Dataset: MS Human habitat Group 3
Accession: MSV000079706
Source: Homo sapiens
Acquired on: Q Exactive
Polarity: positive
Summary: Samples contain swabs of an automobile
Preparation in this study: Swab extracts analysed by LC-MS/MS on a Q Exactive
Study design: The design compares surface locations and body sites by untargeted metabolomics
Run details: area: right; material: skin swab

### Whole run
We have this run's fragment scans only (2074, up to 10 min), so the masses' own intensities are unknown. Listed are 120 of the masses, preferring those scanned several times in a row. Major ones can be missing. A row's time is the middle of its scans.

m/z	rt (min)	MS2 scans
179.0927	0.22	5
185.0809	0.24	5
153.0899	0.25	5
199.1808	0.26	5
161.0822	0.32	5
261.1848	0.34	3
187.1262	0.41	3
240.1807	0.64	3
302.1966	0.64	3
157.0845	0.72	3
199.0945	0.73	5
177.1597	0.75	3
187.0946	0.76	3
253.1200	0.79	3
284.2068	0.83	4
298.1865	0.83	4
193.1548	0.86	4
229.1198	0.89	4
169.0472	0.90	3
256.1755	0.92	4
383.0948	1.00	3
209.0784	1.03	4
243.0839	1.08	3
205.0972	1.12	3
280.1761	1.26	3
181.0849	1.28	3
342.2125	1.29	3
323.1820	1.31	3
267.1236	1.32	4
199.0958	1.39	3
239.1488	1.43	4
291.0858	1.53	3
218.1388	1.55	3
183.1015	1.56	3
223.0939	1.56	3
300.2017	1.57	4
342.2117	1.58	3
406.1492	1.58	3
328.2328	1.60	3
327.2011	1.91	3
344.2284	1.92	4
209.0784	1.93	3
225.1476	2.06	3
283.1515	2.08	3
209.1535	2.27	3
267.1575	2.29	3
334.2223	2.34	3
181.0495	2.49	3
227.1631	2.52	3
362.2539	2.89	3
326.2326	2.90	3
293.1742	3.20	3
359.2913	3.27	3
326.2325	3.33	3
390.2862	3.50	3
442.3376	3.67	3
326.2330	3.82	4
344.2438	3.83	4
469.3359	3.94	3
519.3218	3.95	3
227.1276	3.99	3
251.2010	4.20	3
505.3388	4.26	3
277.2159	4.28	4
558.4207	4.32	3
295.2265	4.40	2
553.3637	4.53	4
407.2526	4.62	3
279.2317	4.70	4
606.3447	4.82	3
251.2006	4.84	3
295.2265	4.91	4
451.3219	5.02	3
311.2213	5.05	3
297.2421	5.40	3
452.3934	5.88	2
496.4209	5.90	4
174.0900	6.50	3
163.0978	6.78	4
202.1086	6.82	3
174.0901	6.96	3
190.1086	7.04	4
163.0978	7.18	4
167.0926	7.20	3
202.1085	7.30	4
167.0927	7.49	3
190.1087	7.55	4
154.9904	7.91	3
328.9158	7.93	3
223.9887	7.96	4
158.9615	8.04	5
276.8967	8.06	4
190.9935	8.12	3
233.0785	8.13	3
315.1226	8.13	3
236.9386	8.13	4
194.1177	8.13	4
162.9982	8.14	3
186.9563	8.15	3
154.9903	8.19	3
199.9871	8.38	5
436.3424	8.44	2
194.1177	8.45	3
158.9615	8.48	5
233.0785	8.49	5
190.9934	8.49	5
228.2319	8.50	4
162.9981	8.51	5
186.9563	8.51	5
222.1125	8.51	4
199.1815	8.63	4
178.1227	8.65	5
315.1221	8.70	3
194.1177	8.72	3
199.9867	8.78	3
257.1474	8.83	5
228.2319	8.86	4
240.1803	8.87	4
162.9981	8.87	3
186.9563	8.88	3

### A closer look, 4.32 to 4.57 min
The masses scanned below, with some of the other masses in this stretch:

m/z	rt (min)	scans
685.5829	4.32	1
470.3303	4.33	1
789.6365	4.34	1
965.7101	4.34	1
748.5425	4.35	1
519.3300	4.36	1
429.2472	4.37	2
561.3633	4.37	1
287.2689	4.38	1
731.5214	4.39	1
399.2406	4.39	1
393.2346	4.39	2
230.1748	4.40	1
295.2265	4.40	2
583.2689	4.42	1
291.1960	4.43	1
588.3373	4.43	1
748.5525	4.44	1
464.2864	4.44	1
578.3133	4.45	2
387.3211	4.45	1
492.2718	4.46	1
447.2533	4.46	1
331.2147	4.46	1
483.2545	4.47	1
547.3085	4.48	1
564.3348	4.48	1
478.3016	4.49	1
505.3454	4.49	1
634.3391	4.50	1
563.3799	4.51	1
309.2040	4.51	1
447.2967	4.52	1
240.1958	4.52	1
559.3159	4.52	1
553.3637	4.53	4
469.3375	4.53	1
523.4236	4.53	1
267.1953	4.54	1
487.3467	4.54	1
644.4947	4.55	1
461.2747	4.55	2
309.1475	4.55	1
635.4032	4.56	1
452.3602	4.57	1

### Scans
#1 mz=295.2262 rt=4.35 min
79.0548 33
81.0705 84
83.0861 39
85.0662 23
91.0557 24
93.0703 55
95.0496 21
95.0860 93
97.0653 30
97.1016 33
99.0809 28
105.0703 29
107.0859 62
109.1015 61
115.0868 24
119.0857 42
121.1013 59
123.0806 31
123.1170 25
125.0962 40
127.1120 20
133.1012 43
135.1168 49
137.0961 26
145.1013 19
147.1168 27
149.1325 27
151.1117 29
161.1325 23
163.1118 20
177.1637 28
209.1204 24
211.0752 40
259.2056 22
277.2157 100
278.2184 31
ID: Ion formula C18H31O3+; adduct and structure open.
Peak formulas, by exact mass: 79.0548 = C6H7+ | 81.0705 = C6H9+ | 83.0861 = C6H11+ | 93.0703 = C7H9+ | 95.0496 = C6H7O+ | 95.0860 = C7H11+ | 97.0653 = C6H9O+ (C12H22O2 lost) | 97.1016 = C7H13+ (C11H18O3 lost) | 99.0809 = C6H11O+ (C12H20O2 lost) | 105.0703 = C8H9+ (C10H22O3 lost) | 107.0859 = C8H11+ (C10H20O3 lost) | 109.1015 = C8H13+ (C10H18O3 lost) | 119.0857 = C9H11+ (C9H20O3 lost) | 121.1013 = C9H13+ (C9H18O3 lost) | 123.0806 = C8H11O+ (C10H20O2 lost) | 123.1170 = C9H15+ (C9H16O3 lost) | 125.0962 = C8H13O+ (C10H18O2 lost) | 127.1120 = C8H15O+ (C10H16O2 lost) | 135.1168 = C10H15+ (C8H16O3 lost) | 137.0961 = C9H13O+ (C9H18O2 lost) | 145.1013 = C11H13+ | 147.1168 = C11H15+ (C7H16O3 lost) | 149.1325 = C11H17+ (C7H14O3 lost) | 151.1117 = C10H15O+ (C8H16O2 lost) | 161.1325 = C12H17+ (C6H14O3 lost) | 163.1118 = C11H15O+ (C7H16O2 lost) | 177.1637 = C13H21+ (C5H10O3 lost) | 259.2056 = C18H27O+ (2 H2O lost) | 277.2157 = C18H29O2+ (H2O lost)

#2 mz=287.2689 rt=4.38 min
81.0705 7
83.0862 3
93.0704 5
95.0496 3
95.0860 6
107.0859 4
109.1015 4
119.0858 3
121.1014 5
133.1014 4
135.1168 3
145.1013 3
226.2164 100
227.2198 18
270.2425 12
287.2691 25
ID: Likely formula C16H34N2O2 ([M+H]+, ion C16H35N2O2+).
Peak formulas, by exact mass: 81.0705 = C6H9+ | 93.0704 = C7H9+ | 95.0860 = C7H11+ | 107.0859 = C8H11+ | 109.1015 = C8H13+ | 121.1014 = C9H13+ | 226.2164 = C14H28NO+ (C2H7NO lost) | 270.2425 = C16H32NO2+ (NH3 lost) | 287.2691 = precursor
Candidates for C16H34N2O2 [M+H]+, with the chance of each: N-[2-(2-hydroxyethylamino)ethyl]dodecanamide, CCCCCCCCCCCC(=O)NCCNCCO (0.24) | none of these (0.76)

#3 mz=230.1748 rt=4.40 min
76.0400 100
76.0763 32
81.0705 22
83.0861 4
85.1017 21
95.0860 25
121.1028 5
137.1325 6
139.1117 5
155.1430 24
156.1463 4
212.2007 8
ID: Tentative: Gly-C10:0 (C12H23NO3, [M+H]+), CCCCCCCCCC(=O)NCC(=O)O, or a close isomer.
Peak formulas, by exact mass: 76.0400 = C2H6NO2+ (C10H18O lost) | 81.0705 = C6H9+ (C6H15NO3 lost) | 85.1017 = C6H13+ (C6H11NO3 lost) | 95.0860 = C7H11+ (C5H13NO3 lost) | 137.1325 = C10H17+ (C2H7NO3 lost) | 155.1430 = C10H19O+ (C2H5NO2 lost)

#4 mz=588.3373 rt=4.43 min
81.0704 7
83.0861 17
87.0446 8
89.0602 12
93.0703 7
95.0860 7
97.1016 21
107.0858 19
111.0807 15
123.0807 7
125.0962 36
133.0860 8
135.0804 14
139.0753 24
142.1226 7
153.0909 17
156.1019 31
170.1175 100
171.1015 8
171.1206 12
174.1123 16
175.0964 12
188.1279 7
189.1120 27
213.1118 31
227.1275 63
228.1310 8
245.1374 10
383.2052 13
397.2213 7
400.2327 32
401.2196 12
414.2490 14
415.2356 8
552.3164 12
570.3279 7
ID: Tentative composition C29H50NO11+.
Peak formulas, by exact mass: 81.0704 = C6H9+ | 83.0861 = C6H11+ | 87.0446 = C4H7O2+ | 89.0602 = C4H9O2+ | 93.0703 = C7H9+ | 95.0860 = C7H11+ | 97.1016 = C7H13+ | 107.0858 = C8H11+ | 111.0807 = C7H11O+ | 123.0807 = C8H11O+ | 125.0962 = C8H13O+ | 135.0804 = C9H11O+ | 139.0753 = C8H11O2+ | 142.1226 = C8H16NO+ | 153.0909 = C9H13O2+ | 156.1019 = C8H14NO2+ | 170.1175 = C9H16NO2+ | 171.1015 = C9H15O3+ | 174.1123 = C8H16NO3+ | 175.0964 = C8H15O4+ | 188.1279 = C9H18NO3+ | 189.1120 = C9H17O4+ | 213.1118 = C11H17O4+ | 227.1275 = C12H19O4+ | 397.2213 = C21H33O7+ (C8H17NO4 lost) | 400.2327 = C20H34NO7+ (C9H16O4 lost) | 401.2196 = C20H33O8+ (C9H17NO3 lost) | 414.2490 = C21H36NO7+ (C8H14O4 lost) | 415.2356 = C21H35O8+ (C8H15NO3 lost) | 552.3164 = C29H46NO9+ (2 H2O lost) | 570.3279 = C29H48NO10+ (H2O lost)

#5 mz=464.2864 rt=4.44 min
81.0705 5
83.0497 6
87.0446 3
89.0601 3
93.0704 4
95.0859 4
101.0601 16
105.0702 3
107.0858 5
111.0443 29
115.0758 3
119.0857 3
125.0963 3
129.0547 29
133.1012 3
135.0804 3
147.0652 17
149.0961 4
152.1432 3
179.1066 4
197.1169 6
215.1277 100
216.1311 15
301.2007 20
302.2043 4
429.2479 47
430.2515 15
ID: Likely formula C22H38O9 ([M+NH4]+, ion C22H42NO9+). Likely class: Carboxylic acids and derivatives.
Peak formulas, by exact mass: 81.0705 = C6H9+ | 83.0497 = C5H7O+ | 93.0704 = C7H9+ | 95.0859 = C7H11+ | 101.0601 = C5H9O2+ | 107.0858 = C8H11+ | 111.0443 = C6H7O2+ | 129.0547 = C6H9O3+ | 147.0652 = C6H11O4+ | 149.0961 = C10H13O+ | 197.1169 = C11H17O3+ | 215.1277 = C11H19O4+ | 301.2007 = C16H29O5+ (C6H13NO4 lost) | 429.2479 = C22H37O8+ (H2O + NH3 lost)

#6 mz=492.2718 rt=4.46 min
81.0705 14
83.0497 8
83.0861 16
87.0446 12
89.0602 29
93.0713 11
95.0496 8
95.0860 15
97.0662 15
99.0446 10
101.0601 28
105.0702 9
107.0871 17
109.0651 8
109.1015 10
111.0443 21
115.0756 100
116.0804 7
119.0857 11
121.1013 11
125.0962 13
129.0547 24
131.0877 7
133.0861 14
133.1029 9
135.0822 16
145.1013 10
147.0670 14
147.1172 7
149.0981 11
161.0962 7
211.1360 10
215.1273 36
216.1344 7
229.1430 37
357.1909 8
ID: Low-mass fragments fit 147.1172 C11H15+, 145.1013 C11H13+, 121.1013 C9H13+, 119.0857 C9H11+, 115.0756 C6H11O2+, 111.0443 C6H7O2+, 109.1015 C8H13+, 109.0651 C7H9O+, 105.0702 C8H9+, 101.0601 C5H9O2+, 99.0446 C5H7O2+, 95.0860 C7H11+, 95.0496 C6H7O+, 89.0602 C4H9O2+, 87.0446 C4H7O2+, 83.0861 C6H11+, 83.0497 C5H7O+, 81.0705 C6H9+. Possible markers: 89.0602 (polyethylene glycol unit). No confident formula. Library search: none.

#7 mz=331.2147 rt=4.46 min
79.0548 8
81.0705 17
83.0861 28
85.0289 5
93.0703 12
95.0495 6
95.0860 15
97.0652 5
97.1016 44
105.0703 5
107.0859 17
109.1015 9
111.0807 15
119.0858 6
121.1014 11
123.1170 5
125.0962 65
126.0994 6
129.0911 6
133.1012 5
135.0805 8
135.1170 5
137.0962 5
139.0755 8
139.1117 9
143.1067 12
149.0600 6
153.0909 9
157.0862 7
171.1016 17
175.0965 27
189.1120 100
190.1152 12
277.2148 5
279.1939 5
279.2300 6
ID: Low-mass fragments fit 135.1170 C10H15+, 121.1014 C9H13+, 119.0858 C9H11+, 111.0807 C7H11O+, 109.1015 C8H13+, 107.0859 C8H11+, 105.0703 C8H9+, 97.1016 C7H13+, 97.0652 C6H9O+, 95.0860 C7H11+, 95.0495 C6H7O+, 93.0703 C7H9+, 85.0289 C4H5O2+, 83.0861 C6H11+, 81.0705 C6H9+, 79.0548 C6H7+. No confident formula. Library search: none.

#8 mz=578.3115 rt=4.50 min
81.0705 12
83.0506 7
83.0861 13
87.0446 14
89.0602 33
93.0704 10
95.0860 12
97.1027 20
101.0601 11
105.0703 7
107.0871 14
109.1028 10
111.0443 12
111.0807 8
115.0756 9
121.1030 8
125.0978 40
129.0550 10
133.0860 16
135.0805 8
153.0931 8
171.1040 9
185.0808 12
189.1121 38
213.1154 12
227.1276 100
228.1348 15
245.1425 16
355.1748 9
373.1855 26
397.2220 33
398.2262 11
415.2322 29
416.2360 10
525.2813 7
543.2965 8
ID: Low-mass fragments fit 129.0550 C6H9O3+, 115.0756 C6H11O2+, 111.0807 C7H11O+, 111.0443 C6H7O2+, 105.0703 C8H9+, 101.0601 C5H9O2+, 95.0860 C7H11+, 93.0704 C7H9+, 89.0602 C4H9O2+, 87.0446 C4H7O2+, 83.0861 C6H11+, 81.0705 C6H9+. Possible markers: 89.0602 (polyethylene glycol unit). No confident formula. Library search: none.

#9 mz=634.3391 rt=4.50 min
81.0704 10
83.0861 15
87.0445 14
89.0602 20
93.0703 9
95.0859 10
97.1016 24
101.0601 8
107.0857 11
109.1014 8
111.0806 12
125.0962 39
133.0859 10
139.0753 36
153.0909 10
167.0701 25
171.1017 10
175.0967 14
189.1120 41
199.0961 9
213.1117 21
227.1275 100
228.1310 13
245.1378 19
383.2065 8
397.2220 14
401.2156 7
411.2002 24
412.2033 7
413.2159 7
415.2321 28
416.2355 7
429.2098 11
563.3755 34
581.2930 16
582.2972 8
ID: Tentative composition C30H52NO13+.
Peak formulas, by exact mass: 81.0704 = C6H9+ | 83.0861 = C6H11+ | 87.0445 = C4H7O2+ | 89.0602 = C4H9O2+ | 93.0703 = C7H9+ | 95.0859 = C7H11+ | 97.1016 = C7H13+ | 101.0601 = C5H9O2+ | 107.0857 = C8H11+ | 109.1014 = C8H13+ | 111.0806 = C7H11O+ | 125.0962 = C8H13O+ | 139.0753 = C8H11O2+ | 153.0909 = C9H13O2+ | 167.0701 = C9H11O3+ | 171.1017 = C9H15O3+ | 175.0967 = C8H15O4+ | 189.1120 = C9H17O4+ | 199.0961 = C10H15O4+ | 213.1117 = C11H17O4+ | 227.1275 = C12H19O4+ | 245.1378 = C12H21O5+ | 383.2065 = C20H31O7+ | 397.2220 = C21H33O7+ | 411.2002 = C21H31O8+ | 413.2159 = C21H33O8+ | 415.2321 = C21H35O8+

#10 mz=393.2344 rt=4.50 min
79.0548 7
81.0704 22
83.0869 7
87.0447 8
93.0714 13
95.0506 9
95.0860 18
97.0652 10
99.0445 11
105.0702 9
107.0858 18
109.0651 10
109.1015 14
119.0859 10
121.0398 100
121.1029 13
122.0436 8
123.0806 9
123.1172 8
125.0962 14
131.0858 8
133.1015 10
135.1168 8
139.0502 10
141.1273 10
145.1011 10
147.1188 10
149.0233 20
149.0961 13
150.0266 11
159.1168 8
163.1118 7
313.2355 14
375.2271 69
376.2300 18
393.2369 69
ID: Low-mass fragments fit 159.1168 C12H15+, 145.1011 C11H13+, 139.0502 C6H7N2O2+, 135.1168 C10H15+, 131.0858 C10H11+, 123.1172 C9H15+, 119.0859 C9H11+, 109.1015 C8H13+, 109.0651 C7H9O+, 107.0858 C8H11+, 105.0702 C8H9+, 99.0445 C5H7O2+, 97.0652 C6H9O+, 95.0860 C7H11+, 87.0447 C4H7O2+, 81.0704 C6H9+, 79.0548 C6H7+. No confident formula. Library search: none.

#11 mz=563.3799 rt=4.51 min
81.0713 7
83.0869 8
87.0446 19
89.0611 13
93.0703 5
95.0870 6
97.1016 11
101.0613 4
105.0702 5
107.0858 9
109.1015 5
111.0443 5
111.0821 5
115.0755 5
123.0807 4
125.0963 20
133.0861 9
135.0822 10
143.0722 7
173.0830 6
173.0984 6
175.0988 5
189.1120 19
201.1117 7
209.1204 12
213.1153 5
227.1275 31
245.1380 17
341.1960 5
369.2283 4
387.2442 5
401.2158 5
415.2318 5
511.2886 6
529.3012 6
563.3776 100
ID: Low-mass fragments fit 123.0807 C8H11O+, 115.0755 C6H11O2+, 111.0443 C6H7O2+, 109.1015 C8H13+, 107.0858 C8H11+, 105.0702 C8H9+, 97.1016 C7H13+, 93.0703 C7H9+, 87.0446 C4H7O2+. No confident formula. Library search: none.

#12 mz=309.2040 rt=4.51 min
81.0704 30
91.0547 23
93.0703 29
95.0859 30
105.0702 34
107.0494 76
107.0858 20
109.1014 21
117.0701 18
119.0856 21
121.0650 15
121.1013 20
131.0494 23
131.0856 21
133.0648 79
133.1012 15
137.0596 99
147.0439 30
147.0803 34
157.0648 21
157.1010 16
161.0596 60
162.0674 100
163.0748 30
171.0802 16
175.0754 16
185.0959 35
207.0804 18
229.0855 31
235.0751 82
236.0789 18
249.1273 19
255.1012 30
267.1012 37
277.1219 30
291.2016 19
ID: Tentative composition C18H29O4+.
Peak formulas, by exact mass: 81.0704 = C6H9+ | 91.0547 = C7H7+ | 93.0703 = C7H9+ | 95.0859 = C7H11+ | 105.0702 = C8H9+ | 107.0494 = C7H7O+ | 107.0858 = C8H11+ | 109.1014 = C8H13+ | 117.0701 = C9H9+ (C9H20O4 lost) | 119.0856 = C9H11+ (C9H18O4 lost) | 121.0650 = C8H9O+ (C10H20O3 lost) | 121.1013 = C9H13+ (C9H16O4 lost) | 131.0494 = C9H7O+ | 131.0856 = C10H11+ (C8H18O4 lost) | 133.0648 = C9H9O+ (C9H20O3 lost) | 137.0596 = C8H9O2+ (C10H20O2 lost) | 147.0439 = C9H7O2+ | 147.0803 = C10H11O+ (C8H18O3 lost) | 157.0648 = C11H9O+ | 157.1010 = C12H13+ | 161.0596 = C10H9O2+ | 162.0674 = C10H10O2+• | 163.0748 = C10H11O2+ (C8H18O2 lost)

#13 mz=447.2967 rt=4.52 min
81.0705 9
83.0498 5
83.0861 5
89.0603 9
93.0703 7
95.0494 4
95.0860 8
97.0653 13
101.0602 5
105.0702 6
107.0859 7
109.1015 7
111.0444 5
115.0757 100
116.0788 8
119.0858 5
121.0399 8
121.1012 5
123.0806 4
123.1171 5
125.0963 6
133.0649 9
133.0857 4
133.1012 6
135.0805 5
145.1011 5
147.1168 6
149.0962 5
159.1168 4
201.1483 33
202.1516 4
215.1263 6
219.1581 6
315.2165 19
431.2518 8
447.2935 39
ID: Low-mass fragments fit 147.1168 C11H15+, 125.0963 C8H13O+, 121.1012 C9H13+, 119.0858 C9H11+, 115.0757 C6H11O2+, 109.1015 C8H13+, 107.0859 C8H11+, 105.0702 C8H9+, 97.0653 C6H9O+, 95.0860 C7H11+, 93.0703 C7H9+, 89.0603 C4H9O2+, 83.0861 C6H11+, 81.0705 C6H9+. Formula candidates: C23H43O8+, score 0.12; C24H39N4O4+, score 0.10. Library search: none.

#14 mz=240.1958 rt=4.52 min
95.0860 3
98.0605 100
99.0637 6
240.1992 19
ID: Ion formula C14H26NO2+; adduct and structure open.
Peak formulas, by exact mass: 98.0605 = C5H8NO+ (C9H18O lost) | 240.1992 = precursor

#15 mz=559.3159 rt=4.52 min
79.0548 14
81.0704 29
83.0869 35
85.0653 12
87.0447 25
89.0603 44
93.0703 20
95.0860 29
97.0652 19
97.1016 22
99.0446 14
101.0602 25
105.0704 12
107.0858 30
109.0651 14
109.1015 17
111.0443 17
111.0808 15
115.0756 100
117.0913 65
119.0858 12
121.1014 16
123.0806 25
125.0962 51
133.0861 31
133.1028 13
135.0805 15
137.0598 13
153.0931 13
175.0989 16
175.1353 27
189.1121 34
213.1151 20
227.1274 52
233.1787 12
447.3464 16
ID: Low-mass fragments fit 123.0806 C8H11O+, 121.1014 C9H13+, 119.0858 C9H11+, 117.0913 C6H13O2+, 115.0756 C6H11O2+, 111.0808 C7H11O+, 111.0443 C6H7O2+, 109.1015 C8H13+, 109.0651 C7H9O+, 107.0858 C8H11+, 105.0704 C8H9+, 101.0602 C5H9O2+, 99.0446 C5H7O2+, 97.1016 C7H13+, 97.0652 C6H9O+, 95.0860 C7H11+, 93.0703 C7H9+, 89.0603 C4H9O2+, 87.0447 C4H7O2+, 85.0653 C5H9O+, 81.0704 C6H9+, 79.0548 C6H7+. Possible markers: 89.0603 (polyethylene glycol unit). No confident formula. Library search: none.

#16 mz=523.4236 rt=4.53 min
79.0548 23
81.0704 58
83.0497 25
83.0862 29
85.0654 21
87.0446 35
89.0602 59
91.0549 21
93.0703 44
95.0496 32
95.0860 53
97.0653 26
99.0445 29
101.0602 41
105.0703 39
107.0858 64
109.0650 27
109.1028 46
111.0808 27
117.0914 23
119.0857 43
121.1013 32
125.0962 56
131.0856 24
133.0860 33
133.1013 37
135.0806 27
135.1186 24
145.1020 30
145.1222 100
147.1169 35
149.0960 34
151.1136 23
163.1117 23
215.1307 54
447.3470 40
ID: Low-mass fragments fit 147.1169 C11H15+, 145.1020 C11H13+, 131.0856 C10H11+, 121.1013 C9H13+, 119.0857 C9H11+, 117.0914 C6H13O2+, 111.0808 C7H11O+, 109.0650 C7H9O+, 107.0858 C8H11+, 105.0703 C8H9+, 101.0602 C5H9O2+, 99.0445 C5H7O2+, 97.0653 C6H9O+, 95.0860 C7H11+, 95.0496 C6H7O+, 93.0703 C7H9+, 91.0549 C7H7+, 89.0602 C4H9O2+, 87.0446 C4H7O2+, 85.0654 C5H9O+, 83.0862 C6H11+, 83.0497 C5H7O+, 81.0704 C6H9+, 79.0548 C6H7+. Possible markers: 91.0549 (benzyl or tropylium), 89.0602 (polyethylene glycol unit). No confident formula. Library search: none.

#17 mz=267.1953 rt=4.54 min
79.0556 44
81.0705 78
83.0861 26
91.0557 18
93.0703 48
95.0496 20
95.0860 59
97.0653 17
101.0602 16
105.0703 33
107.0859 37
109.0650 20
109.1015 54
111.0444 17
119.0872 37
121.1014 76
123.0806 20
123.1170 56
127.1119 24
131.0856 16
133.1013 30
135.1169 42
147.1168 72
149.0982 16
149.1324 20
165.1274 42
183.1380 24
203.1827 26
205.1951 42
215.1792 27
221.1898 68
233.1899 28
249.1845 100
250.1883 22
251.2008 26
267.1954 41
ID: Ion formula C16H27O3+; adduct and structure open.
Peak formulas, by exact mass: 81.0705 = C6H9+ (C10H18O3 lost) | 83.0861 = C6H11+ (C10H16O3 lost) | 93.0703 = C7H9+ (C9H18O3 lost) | 95.0496 = C6H7O+ (C10H20O2 lost) | 95.0860 = C7H11+ (C9H16O3 lost) | 97.0653 = C6H9O+ (C10H18O2 lost) | 101.0602 = C5H9O2+ (C11H18O lost) | 105.0703 = C8H9+ (C8H18O3 lost) | 107.0859 = C8H11+ (C8H16O3 lost) | 109.0650 = C7H9O+ (C9H18O2 lost) | 109.1015 = C8H13+ (C8H14O3 lost) | 111.0444 = C6H7O2+ (C10H20O lost) | 121.1014 = C9H13+ (C7H14O3 lost) | 123.0806 = C8H11O+ (C8H16O2 lost) | 123.1170 = C9H15+ (C7H12O3 lost) | 127.1119 = C8H15O+ (C8H12O2 lost) | 131.0856 = C10H11+ | 135.1169 = C10H15+ (C6H12O3 lost) | 147.1168 = C11H15+ (C5H12O3 lost) | 149.1324 = C11H17+ (C5H10O3 lost) | 165.1274 = C11H17O+ (C5H10O2 lost) | 183.1380 = C11H19O2+ (C5H8O lost) | 205.1951 = C15H25+ (CH2O3 lost) | 221.1898 = C15H25O+ (CH2O2 lost) | 249.1845 = C16H25O2+ (H2O lost) | 267.1954 = precursor

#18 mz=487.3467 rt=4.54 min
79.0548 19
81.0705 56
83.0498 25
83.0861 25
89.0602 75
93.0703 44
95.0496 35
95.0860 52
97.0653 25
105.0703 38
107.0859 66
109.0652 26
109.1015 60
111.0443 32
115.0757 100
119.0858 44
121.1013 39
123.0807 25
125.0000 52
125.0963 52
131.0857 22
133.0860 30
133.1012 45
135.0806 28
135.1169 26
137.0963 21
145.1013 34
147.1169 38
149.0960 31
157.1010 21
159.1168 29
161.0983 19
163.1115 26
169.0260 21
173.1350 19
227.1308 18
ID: Low-mass fragments fit 159.1168 C12H15+, 157.1010 C12H13+, 147.1169 C11H15+, 145.1013 C11H13+, 135.1169 C10H15+, 131.0857 C10H11+, 123.0807 C8H11O+, 121.1013 C9H13+, 119.0858 C9H11+, 115.0757 C6H11O2+, 111.0443 C6H7O2+, 109.1015 C8H13+, 109.0652 C7H9O+, 107.0859 C8H11+, 105.0703 C8H9+, 97.0653 C6H9O+, 95.0860 C7H11+, 95.0496 C6H7O+, 93.0703 C7H9+, 89.0602 C4H9O2+, 83.0861 C6H11+, 83.0498 C5H7O+, 81.0705 C6H9+, 79.0548 C6H7+. Possible markers: 89.0602 (polyethylene glycol unit). No confident formula. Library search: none.

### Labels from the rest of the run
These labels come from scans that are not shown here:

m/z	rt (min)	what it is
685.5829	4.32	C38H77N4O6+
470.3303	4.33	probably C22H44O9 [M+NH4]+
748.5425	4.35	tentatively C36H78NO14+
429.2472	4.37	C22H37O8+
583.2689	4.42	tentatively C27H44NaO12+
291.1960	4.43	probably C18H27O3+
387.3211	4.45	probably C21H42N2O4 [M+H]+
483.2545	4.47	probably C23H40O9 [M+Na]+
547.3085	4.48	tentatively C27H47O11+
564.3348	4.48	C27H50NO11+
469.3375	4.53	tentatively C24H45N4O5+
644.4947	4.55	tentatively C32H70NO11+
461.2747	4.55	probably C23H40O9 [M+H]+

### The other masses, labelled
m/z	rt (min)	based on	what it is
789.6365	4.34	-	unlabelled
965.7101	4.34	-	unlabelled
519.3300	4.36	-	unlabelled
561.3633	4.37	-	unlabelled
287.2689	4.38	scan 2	probably C16H34N2O2 [M+H]+
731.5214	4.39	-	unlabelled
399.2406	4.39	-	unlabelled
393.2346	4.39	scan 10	unlabelled
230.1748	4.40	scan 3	tentatively Gly-C10:0 or an isomer, C12H23NO3 [M+H]+
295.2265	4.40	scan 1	C18H31O3+
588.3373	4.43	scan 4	tentatively C29H50NO11+
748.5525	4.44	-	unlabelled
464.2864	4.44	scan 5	probably C22H38O9 [M+NH4]+
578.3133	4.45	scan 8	unlabelled
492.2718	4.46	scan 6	unlabelled
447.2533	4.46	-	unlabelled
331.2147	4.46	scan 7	unlabelled
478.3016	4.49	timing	probably [M+NH4]+ of the molecule that gives 461.2747 (C23H40O9)
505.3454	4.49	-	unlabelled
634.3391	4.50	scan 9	tentatively C30H52NO13+
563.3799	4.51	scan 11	unlabelled
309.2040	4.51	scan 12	tentatively C18H29O4+
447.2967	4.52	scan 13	unlabelled
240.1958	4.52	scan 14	C14H26NO2+
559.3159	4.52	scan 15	unlabelled
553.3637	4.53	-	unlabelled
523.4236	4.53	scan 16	unlabelled
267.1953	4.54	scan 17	C16H27O3+
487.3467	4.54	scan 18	unlabelled
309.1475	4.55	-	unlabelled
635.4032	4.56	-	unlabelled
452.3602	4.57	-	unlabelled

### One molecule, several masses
- At 4.55 min, 2 masses probably come from one molecule, C23H40O9: 461.2747 [M+H]+ and 478.3016 [M+NH4]+.